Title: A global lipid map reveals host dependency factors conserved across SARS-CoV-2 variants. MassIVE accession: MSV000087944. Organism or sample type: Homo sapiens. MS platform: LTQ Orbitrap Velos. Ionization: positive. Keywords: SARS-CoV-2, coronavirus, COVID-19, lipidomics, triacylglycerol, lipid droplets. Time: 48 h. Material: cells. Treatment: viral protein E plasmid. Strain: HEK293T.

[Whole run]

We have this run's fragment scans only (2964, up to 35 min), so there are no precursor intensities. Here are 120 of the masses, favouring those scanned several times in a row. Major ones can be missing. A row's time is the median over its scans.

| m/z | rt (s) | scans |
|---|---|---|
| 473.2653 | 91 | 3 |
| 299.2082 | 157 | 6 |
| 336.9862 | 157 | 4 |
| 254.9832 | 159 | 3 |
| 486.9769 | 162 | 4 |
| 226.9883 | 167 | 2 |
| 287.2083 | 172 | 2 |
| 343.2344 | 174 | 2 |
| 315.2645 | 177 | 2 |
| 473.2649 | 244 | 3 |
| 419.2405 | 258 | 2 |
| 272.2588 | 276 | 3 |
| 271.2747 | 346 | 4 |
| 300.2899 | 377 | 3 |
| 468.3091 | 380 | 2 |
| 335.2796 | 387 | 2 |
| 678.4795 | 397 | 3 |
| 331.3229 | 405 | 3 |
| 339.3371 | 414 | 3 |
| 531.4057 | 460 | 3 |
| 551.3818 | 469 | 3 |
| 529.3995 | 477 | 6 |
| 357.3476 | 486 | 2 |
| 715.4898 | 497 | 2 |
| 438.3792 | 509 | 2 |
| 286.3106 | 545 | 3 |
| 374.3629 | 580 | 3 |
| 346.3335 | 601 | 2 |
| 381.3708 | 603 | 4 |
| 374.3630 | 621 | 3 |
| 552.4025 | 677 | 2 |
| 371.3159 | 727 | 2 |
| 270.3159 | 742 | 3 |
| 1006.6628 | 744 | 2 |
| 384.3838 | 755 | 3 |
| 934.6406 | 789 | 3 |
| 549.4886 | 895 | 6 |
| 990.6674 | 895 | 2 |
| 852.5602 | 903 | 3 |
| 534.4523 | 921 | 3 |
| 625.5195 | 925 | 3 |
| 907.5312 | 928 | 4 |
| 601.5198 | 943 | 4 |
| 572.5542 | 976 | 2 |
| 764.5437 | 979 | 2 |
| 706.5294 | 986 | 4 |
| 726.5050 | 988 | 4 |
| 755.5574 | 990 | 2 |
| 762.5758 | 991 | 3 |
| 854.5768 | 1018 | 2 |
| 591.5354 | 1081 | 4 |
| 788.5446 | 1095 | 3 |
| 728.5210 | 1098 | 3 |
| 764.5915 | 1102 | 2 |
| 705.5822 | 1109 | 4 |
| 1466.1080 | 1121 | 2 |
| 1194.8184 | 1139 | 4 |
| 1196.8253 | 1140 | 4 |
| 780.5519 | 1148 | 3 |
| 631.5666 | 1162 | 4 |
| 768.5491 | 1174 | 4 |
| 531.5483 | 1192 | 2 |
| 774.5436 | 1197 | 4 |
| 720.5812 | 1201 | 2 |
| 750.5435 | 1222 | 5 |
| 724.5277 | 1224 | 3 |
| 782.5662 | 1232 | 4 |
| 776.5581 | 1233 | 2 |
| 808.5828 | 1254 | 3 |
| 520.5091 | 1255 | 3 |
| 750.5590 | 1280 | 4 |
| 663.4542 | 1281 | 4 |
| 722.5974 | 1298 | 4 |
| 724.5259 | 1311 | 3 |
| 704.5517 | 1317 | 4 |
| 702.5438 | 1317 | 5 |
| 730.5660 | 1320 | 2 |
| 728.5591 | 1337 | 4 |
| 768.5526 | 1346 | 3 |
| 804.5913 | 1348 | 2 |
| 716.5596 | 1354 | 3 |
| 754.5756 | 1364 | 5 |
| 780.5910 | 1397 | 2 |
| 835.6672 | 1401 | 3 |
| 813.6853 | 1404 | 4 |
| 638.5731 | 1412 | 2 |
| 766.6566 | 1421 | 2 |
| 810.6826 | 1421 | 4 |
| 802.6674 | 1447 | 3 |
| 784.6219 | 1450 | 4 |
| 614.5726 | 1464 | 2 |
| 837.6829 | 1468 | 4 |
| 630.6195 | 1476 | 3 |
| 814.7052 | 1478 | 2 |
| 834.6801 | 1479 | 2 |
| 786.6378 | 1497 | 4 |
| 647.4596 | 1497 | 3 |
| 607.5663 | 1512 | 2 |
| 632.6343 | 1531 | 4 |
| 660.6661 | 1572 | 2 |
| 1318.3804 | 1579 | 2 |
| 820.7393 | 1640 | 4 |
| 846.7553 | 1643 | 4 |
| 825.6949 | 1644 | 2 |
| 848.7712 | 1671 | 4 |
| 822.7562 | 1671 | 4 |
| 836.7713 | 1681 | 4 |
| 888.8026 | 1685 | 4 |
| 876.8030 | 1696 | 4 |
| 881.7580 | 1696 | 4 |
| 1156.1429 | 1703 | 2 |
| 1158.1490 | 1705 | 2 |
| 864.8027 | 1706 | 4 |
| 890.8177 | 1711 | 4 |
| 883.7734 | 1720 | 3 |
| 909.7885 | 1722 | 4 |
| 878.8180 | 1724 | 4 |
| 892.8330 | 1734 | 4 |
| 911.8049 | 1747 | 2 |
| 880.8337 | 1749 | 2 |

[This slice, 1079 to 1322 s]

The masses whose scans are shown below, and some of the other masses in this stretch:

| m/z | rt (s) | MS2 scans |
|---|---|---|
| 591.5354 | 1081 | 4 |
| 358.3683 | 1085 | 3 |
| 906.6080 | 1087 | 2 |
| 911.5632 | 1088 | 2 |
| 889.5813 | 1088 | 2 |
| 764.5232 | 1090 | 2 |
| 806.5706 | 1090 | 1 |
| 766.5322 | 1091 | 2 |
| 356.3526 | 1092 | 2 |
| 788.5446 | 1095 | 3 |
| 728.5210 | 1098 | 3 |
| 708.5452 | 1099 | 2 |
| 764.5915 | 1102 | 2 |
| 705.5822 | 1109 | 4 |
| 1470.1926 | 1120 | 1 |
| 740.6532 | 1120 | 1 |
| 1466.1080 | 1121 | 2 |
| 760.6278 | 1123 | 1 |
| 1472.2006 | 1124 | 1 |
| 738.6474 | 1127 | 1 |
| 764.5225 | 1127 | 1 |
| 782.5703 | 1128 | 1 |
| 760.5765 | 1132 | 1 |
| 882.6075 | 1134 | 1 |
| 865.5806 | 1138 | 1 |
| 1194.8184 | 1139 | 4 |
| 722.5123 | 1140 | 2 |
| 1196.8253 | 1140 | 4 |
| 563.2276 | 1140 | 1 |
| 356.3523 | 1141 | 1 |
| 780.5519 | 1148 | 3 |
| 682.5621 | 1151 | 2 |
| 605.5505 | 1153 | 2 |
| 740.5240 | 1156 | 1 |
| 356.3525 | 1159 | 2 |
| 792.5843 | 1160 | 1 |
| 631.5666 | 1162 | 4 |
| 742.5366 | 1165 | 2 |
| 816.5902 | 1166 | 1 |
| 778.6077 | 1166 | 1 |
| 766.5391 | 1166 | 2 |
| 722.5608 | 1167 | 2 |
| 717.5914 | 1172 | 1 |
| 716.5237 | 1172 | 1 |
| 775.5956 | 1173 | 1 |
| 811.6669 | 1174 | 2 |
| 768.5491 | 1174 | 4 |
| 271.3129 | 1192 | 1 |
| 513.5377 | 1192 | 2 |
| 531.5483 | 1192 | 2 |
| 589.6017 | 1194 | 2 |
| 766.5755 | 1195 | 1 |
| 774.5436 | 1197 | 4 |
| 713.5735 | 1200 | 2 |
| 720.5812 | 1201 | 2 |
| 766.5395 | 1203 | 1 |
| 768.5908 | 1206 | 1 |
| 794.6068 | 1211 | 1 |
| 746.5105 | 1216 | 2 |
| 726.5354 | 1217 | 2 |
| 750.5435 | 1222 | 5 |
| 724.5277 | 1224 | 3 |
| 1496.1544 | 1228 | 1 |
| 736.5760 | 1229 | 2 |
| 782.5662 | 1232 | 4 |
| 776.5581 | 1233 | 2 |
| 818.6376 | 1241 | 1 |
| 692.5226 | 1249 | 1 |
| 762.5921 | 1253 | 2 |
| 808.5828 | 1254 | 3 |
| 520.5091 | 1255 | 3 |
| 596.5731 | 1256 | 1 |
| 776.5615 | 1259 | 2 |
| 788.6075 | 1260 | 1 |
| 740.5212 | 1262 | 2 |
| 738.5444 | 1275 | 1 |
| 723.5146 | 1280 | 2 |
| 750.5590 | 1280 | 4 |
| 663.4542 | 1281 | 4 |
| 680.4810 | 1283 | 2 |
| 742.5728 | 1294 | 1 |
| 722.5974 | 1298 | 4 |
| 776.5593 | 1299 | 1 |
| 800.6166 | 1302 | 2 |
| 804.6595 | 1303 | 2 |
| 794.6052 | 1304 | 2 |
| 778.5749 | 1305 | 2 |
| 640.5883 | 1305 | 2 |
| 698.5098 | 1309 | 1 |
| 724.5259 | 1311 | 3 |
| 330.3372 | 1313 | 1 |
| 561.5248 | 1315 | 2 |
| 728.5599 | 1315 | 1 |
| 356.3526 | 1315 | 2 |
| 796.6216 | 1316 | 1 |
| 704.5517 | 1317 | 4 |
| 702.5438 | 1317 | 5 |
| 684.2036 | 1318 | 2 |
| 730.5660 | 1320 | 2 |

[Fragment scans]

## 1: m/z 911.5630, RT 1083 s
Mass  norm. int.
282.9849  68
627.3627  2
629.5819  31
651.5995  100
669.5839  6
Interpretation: C47H85NaO13P+; most likely C47H85O13P as [M+Na]+. No structure assigned. A better scan would help confirm this. Confidence 0.75.
Fragment ions: 669.5839 = C44H77O4+

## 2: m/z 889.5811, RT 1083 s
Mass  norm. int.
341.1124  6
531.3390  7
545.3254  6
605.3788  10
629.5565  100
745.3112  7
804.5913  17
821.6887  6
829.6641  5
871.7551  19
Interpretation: Comes out with scan 1, and the two masses fit one molecule, C47H85O13P, as [M+Na]+ there and [M+H]+ here. The ion is then C47H86O13P+.

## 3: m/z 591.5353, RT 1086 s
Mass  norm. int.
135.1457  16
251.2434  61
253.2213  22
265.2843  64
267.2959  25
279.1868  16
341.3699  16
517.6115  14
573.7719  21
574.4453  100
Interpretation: Best ion formula, uncertain: C38H71O4+. Much of the strong signal is not assigned to this ion.

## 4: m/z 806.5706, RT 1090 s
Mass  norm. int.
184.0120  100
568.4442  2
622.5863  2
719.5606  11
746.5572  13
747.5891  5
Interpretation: Best ion formula, uncertain: C46H81NO8P+. A better scan would help confirm this.

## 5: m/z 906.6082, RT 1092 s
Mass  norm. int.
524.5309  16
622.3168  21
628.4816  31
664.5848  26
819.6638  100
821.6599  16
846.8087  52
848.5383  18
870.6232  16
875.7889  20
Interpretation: Comes out with scan 1, and together they fit one molecule, C47H85O13P, as [M+Na]+ there and [M+NH4]+ here. That would make the ion C47H89NO13P+.

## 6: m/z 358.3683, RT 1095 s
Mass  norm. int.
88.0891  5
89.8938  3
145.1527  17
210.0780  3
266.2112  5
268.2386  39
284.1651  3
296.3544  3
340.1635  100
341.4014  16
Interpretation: Best ion formula, uncertain: C22H48NO2+.

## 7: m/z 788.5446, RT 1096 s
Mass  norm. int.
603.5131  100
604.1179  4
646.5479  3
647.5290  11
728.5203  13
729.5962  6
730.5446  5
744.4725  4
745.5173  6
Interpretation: Best ion formula, uncertain: C42H79NO10P+. Confidence 0.73.
Fragment ions: 603.5131 = C35H72O5P+

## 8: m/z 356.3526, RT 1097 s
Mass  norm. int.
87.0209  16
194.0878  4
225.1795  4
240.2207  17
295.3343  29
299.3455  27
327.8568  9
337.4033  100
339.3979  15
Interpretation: Ion formula C22H46NO2+; adduct and structure open. Much of the strong signal is not assigned to this ion.

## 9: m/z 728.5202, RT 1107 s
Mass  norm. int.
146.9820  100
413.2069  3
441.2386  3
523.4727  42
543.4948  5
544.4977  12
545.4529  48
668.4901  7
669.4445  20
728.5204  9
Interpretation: C38H76NNaO8P+; most likely C38H76NO8P as [M+Na]+. No structure assigned. Confidence 0.90. Likely class: Glycerophospholipids.
Fragment ions: 146.9820 = C2H5NaO4P+; 523.4727 = C33H63O4+; 545.4529 = C33H62NaO4+; 728.5204 = C38H76NNaO8P+ precursor

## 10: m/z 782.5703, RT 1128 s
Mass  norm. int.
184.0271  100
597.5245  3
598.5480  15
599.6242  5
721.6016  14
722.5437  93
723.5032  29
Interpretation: Best ion formula, uncertain: C44H81NO8P+. A better scan would help confirm this.

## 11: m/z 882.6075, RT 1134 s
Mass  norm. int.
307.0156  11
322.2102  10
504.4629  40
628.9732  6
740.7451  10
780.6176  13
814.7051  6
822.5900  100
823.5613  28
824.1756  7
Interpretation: Best ion formula, uncertain: C45H89NO13P+. Another ion of the same compound would help confirm this.

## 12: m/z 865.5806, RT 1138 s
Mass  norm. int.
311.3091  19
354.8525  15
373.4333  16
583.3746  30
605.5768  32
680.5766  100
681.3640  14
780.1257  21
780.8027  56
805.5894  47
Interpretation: Best ion formula, uncertain: C45H86O13P+. Another ion of the same compound would help confirm this.

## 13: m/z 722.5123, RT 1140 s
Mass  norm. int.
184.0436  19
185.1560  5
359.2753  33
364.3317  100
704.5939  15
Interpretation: Best ion formula, uncertain: C41H73NO7P+. A better scan would help confirm this.

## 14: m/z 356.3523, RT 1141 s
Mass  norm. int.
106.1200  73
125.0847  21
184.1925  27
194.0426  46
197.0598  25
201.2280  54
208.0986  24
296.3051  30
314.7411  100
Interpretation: Best ion formula, uncertain: C22H46NO2+. Much of the strong signal is not assigned to this ion.

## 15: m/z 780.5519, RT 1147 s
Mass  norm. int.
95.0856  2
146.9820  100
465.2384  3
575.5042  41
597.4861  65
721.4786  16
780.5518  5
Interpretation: C42H80NNaO8P+; most likely C42H80NO8P as [M+Na]+. No structure assigned. Confidence 0.83.
Fragment ions: 146.9820 = C2H5NaO4P+; 575.5042 = C37H67O4+; 721.4786 = C39H71NaO8P+; 780.5518 = C42H80NNaO8P+ precursor

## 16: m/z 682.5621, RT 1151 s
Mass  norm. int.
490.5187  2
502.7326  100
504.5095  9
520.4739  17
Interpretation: Reads as inorganic or metal-containing ion. A better scan would help confirm this. Confidence 0.78.

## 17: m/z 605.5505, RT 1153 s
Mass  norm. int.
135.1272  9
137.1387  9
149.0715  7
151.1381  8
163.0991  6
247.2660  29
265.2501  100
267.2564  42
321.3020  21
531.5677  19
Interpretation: Best ion formula, uncertain: C39H73O4+. Much of the strong signal is not assigned to this ion.

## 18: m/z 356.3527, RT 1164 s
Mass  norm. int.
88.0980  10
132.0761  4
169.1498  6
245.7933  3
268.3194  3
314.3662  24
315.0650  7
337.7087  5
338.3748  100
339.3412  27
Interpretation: Ion formula C22H46NO2+; adduct and structure open. Much of the strong signal is not assigned to this ion.

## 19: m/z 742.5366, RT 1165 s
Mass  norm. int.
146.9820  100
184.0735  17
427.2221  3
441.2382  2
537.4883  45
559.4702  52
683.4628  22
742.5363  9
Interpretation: Best ion formula, uncertain: C39H78NNaO8P+. Confidence 0.52. Likely class: Glycerophospholipids.
Fragment ions: 146.9820 = C2H5NaO4P+; 537.4883 = C34H65O4+; 559.4702 = C34H64NaO4+; 683.4628 = C36H69NaO8P+; 742.5363 = C39H78NNaO8P+ precursor

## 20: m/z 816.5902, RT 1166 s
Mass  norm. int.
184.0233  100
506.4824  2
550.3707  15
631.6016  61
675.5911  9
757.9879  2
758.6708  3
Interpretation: Best ion formula, uncertain: C48H83NO7P+. A better scan would help confirm this.

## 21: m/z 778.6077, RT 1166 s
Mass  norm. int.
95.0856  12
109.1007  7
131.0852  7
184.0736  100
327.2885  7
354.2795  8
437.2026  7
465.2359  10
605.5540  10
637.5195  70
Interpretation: Low-mass fragments fit 131.0852 C10H11+, 109.1007 C8H13+, 95.0856 C7H11+. No formula scored well. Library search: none.

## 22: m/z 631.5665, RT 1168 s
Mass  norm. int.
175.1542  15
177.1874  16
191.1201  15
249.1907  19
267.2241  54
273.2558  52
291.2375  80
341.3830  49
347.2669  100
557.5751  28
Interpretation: Best ion formula, uncertain: C41H75O4+. A better scan would help confirm this. Much of the strong signal is not assigned to this ion.

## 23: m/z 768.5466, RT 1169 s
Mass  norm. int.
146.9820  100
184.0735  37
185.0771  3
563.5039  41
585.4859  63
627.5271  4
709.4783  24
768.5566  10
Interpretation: Best ion formula, uncertain: C43H77NO8P+. The selected precursor is its M+2 isotope peak.

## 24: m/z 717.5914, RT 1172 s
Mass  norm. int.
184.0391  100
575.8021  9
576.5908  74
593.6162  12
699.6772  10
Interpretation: Best ion formula, uncertain: C40H82N2O6P+.

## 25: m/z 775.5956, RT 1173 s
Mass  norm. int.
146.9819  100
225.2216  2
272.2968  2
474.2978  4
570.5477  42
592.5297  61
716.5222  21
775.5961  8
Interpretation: Best ion formula, uncertain: C42H84N2O8P+. Confidence 0.81. Likely class: Glycerophospholipids. A better scan would help confirm this.
Fragment ions: 474.2978 = C24H45NO6P+; 570.5477 = C35H72NO4+; 592.5297 = C37H70NO4+; 716.5222 = C39H75NO8P+; 775.5961 = C42H84N2O8P+ precursor

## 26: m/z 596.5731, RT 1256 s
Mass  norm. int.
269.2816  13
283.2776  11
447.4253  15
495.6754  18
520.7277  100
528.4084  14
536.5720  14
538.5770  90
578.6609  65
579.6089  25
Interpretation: Reads as inorganic or metal-containing ion. Confidence 0.65.

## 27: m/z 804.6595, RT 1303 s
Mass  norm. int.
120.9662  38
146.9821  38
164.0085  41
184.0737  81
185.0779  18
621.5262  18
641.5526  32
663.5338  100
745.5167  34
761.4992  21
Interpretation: No formula scored well. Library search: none.

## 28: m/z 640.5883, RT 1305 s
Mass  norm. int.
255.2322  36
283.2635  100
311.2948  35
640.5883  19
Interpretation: Best ion formula, uncertain: C39H78NO5+.
Fragment ions: 255.2322 = C16H31O2+; 283.2635 = C18H35O2+; 311.2948 = C20H39O2+; 640.5883 = C39H78NO5+ precursor

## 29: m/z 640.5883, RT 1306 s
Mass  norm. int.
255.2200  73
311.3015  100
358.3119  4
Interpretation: Best ion formula, uncertain: C39H78NO5+. Much of the strong signal is not assigned to this ion.

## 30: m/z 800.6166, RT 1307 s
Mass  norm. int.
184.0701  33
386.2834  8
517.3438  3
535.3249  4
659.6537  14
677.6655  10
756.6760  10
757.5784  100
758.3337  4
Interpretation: Best ion formula, uncertain: C45H87NO8P+.

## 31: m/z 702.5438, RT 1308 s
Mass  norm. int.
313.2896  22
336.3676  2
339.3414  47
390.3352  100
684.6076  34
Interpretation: Best ion formula, uncertain: C39H77NO7P+. A better scan would help confirm this.

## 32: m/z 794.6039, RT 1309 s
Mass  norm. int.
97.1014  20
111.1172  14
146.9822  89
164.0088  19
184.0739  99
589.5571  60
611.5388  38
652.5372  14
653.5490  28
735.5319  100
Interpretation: Ion formula C44H86NNaO7P+; adduct and structure open. Confidence 0.96. Likely class: Glycerophospholipids.
Fragment ions: 97.1014 = C7H13+; 111.1172 = C8H15+; 146.9822 = C2H5NaO4P+; 164.0088 = C2H8NNaO4P+; 589.5571 = C39H73O3+; 735.5319 = C41H77NaO7P+

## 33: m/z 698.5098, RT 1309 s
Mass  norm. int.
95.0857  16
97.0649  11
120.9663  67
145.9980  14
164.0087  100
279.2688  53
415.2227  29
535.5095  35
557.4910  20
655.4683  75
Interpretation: C37H74NNaO7P+; most likely C37H74NO7P as [M+Na]+. No structure assigned. Confidence 0.95. Likely class: Glycerophospholipids.
Fragment ions: 95.0857 = C7H11+; 97.0649 = C6H9O+; 145.9980 = C2H6NNaO3P+; 164.0087 = C2H8NNaO4P+; 279.2688 = C19H35O+; 415.2227 = C19H37NaO6P+; 535.5095 = C35H67O3+; 557.4910 = C35H66NaO3+; 655.4683 = C35H69NaO7P+

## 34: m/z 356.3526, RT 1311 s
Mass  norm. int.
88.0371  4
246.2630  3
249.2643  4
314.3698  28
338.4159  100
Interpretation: Ion formula C22H46NO2+; adduct and structure open. Much of the strong signal is not assigned to this ion.

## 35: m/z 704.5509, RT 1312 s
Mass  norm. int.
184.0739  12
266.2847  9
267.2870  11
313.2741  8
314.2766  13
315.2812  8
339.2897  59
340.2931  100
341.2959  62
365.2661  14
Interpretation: Best ion formula, uncertain: C39H77NO7P+. The selected precursor is its M+2 isotope peak.

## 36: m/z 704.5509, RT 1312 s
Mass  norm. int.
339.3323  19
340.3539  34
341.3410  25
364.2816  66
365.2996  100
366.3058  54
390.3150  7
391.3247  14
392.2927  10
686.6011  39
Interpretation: Best ion formula, uncertain: C39H77NO7P+. The selected precursor is its M+2 isotope peak.

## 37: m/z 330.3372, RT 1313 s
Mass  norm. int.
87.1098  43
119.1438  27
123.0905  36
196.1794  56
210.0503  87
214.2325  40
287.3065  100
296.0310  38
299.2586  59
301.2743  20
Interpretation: Best ion formula, uncertain: C20H44NO2+. Much of the strong signal is not assigned to this ion.

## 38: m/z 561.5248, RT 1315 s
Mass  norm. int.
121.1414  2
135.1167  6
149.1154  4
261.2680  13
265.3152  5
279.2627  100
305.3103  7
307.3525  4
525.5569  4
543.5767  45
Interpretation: Best ion formula, uncertain: C37H69O3+. A better scan would help confirm this. Much of the strong signal is not assigned to this ion.

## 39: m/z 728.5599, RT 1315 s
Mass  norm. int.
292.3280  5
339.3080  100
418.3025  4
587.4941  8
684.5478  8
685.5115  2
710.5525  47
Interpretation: Best ion formula, uncertain: C41H79NO7P+. A better scan would help confirm this.

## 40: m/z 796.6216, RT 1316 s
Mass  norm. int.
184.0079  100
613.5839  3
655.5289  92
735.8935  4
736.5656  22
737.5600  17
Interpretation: Tentatively the lipid PC 38:2 (C46H88NO8P, [M+H-H2O]+). Confidence 0.63.
Fragment ions: 736.5656 = C43H79NO6P+

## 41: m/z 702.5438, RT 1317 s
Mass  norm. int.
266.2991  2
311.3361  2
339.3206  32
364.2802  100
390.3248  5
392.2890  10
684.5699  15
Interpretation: Best ion formula, uncertain: C39H77NO7P+. A better scan would help confirm this.

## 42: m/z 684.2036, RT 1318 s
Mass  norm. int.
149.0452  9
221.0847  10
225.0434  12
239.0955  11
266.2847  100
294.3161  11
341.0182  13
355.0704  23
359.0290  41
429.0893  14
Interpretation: Reads as siloxane background ion. Confidence 0.95.

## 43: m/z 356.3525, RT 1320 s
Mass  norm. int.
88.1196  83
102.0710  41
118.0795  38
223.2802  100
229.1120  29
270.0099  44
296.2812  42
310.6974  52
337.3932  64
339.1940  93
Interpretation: Best ion formula, uncertain: C22H46NO2+. Much of the strong signal is not assigned to this ion.

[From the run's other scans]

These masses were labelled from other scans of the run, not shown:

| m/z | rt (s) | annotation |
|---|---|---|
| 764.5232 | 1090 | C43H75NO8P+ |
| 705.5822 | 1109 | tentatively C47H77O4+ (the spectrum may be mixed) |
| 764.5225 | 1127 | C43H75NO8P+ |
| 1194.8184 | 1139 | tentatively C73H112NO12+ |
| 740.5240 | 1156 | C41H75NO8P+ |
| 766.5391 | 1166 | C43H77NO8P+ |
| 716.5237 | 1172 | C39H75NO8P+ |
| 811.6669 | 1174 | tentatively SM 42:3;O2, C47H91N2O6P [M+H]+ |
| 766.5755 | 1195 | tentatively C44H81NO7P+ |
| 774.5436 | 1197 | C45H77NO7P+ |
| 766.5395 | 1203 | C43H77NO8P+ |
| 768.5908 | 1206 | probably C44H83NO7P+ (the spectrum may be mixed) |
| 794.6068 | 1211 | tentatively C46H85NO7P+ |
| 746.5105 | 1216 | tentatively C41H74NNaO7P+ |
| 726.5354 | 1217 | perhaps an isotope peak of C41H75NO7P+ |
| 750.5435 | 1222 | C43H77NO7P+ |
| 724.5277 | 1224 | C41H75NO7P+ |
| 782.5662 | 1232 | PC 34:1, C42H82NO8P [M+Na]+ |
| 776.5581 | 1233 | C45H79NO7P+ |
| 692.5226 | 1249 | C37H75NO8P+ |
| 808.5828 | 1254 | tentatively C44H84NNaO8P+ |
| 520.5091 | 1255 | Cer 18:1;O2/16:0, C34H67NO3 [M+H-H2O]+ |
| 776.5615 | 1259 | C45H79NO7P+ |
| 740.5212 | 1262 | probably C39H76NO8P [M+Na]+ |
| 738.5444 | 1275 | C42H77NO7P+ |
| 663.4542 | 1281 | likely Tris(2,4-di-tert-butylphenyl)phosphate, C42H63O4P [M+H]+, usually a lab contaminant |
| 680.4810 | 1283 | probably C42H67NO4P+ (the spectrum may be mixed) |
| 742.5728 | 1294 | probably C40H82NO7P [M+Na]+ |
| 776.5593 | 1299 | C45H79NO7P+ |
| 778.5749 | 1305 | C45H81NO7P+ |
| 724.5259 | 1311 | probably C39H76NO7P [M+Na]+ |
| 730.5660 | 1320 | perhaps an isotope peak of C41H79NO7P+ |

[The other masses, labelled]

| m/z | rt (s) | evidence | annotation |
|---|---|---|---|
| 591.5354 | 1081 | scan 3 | tentatively C38H71O4+ (the spectrum may be mixed) |
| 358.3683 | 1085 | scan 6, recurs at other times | tentatively C22H48NO2+ (perhaps background, or a peak's tail) |
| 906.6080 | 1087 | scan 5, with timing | probably [M+NH4]+ of the molecule that gives 911.5632 (C47H85O13P) |
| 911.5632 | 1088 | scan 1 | probably C47H85O13P [M+Na]+ |
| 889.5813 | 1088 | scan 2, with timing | probably [M+H]+ of the molecule that gives 911.5632 (C47H85O13P) |
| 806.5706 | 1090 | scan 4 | tentatively C46H81NO8P+ |
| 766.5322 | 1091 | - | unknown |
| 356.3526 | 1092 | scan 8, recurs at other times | probably C22H46NO2+ (the spectrum may be mixed) (perhaps background, or a peak's tail) |
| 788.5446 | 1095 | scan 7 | tentatively C42H79NO10P+ |
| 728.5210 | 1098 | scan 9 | probably C38H76NO8P [M+Na]+ |
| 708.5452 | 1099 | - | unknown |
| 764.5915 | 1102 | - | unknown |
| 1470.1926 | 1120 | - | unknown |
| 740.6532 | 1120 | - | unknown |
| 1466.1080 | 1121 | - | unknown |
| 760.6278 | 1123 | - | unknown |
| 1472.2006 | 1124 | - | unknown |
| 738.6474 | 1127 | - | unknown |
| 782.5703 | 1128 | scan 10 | tentatively C44H81NO8P+ |
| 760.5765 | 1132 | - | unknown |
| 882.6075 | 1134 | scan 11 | tentatively C45H89NO13P+ |
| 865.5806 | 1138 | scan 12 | tentatively C45H86O13P+ |
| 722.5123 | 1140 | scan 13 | tentatively C41H73NO7P+ |
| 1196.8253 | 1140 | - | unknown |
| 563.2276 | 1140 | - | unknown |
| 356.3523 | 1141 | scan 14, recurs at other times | tentatively C22H46NO2+ (the spectrum may be mixed) (perhaps background, or a peak's tail) |
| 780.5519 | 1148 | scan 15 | probably C42H80NO8P [M+Na]+ |
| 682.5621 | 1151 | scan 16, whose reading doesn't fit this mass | unknown |
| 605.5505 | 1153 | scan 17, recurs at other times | tentatively C39H73O4+ (the spectrum may be mixed) (perhaps background, or a peak's tail) |
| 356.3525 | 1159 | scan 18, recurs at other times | probably C22H46NO2+ (the spectrum may be mixed) (perhaps background, or a peak's tail) |
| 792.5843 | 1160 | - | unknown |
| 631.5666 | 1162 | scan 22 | tentatively C41H75O4+ (the spectrum may be mixed) |
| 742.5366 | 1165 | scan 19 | tentatively C39H78NNaO8P+ |
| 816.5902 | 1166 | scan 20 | tentatively C48H83NO7P+ |
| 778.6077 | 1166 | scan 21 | unknown |
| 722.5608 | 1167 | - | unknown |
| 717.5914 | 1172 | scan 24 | tentatively C40H82N2O6P+ |
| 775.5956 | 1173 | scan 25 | tentatively C42H84N2O8P+ |
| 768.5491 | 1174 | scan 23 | perhaps an isotope peak of C43H77NO8P+ |
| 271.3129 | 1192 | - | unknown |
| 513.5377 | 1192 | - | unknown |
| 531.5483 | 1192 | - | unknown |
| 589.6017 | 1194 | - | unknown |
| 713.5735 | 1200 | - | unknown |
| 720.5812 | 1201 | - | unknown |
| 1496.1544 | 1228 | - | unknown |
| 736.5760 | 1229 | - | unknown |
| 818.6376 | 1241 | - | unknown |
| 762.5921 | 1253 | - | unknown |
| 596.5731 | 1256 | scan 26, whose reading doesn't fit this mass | unknown |
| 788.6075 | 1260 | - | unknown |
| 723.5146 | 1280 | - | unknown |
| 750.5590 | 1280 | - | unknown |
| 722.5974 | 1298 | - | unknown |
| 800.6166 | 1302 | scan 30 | tentatively C45H87NO8P+ |
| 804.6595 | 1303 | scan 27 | unknown |
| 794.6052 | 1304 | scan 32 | C44H86NNaO7P+ |
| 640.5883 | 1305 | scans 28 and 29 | tentatively C39H78NO5+ |
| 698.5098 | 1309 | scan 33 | probably C37H74NO7P [M+Na]+ |
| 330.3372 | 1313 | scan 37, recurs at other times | tentatively C20H44NO2+ (the spectrum may be mixed) (perhaps background, or a peak's tail) |
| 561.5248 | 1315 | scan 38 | tentatively C37H69O3+ (the spectrum may be mixed) |
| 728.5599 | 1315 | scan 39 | tentatively C41H79NO7P+ |
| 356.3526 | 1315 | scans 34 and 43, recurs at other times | probably C22H46NO2+ (the spectrum may be mixed) (perhaps background, or a peak's tail) |
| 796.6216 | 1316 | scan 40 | tentatively PC 38:2, C46H88NO8P [M+H-H2O]+ |
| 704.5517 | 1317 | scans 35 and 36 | perhaps an isotope peak of C39H77NO7P+ |
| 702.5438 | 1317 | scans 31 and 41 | tentatively C39H77NO7P+ |
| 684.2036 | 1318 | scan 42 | probably a siloxane background ion |

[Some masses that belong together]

- At 1088 s, 3 masses probably come from one molecule, C47H85O13P: 911.5632 [M+Na]+, 889.5813 [M+H]+ and 906.6080 [M+NH4]+.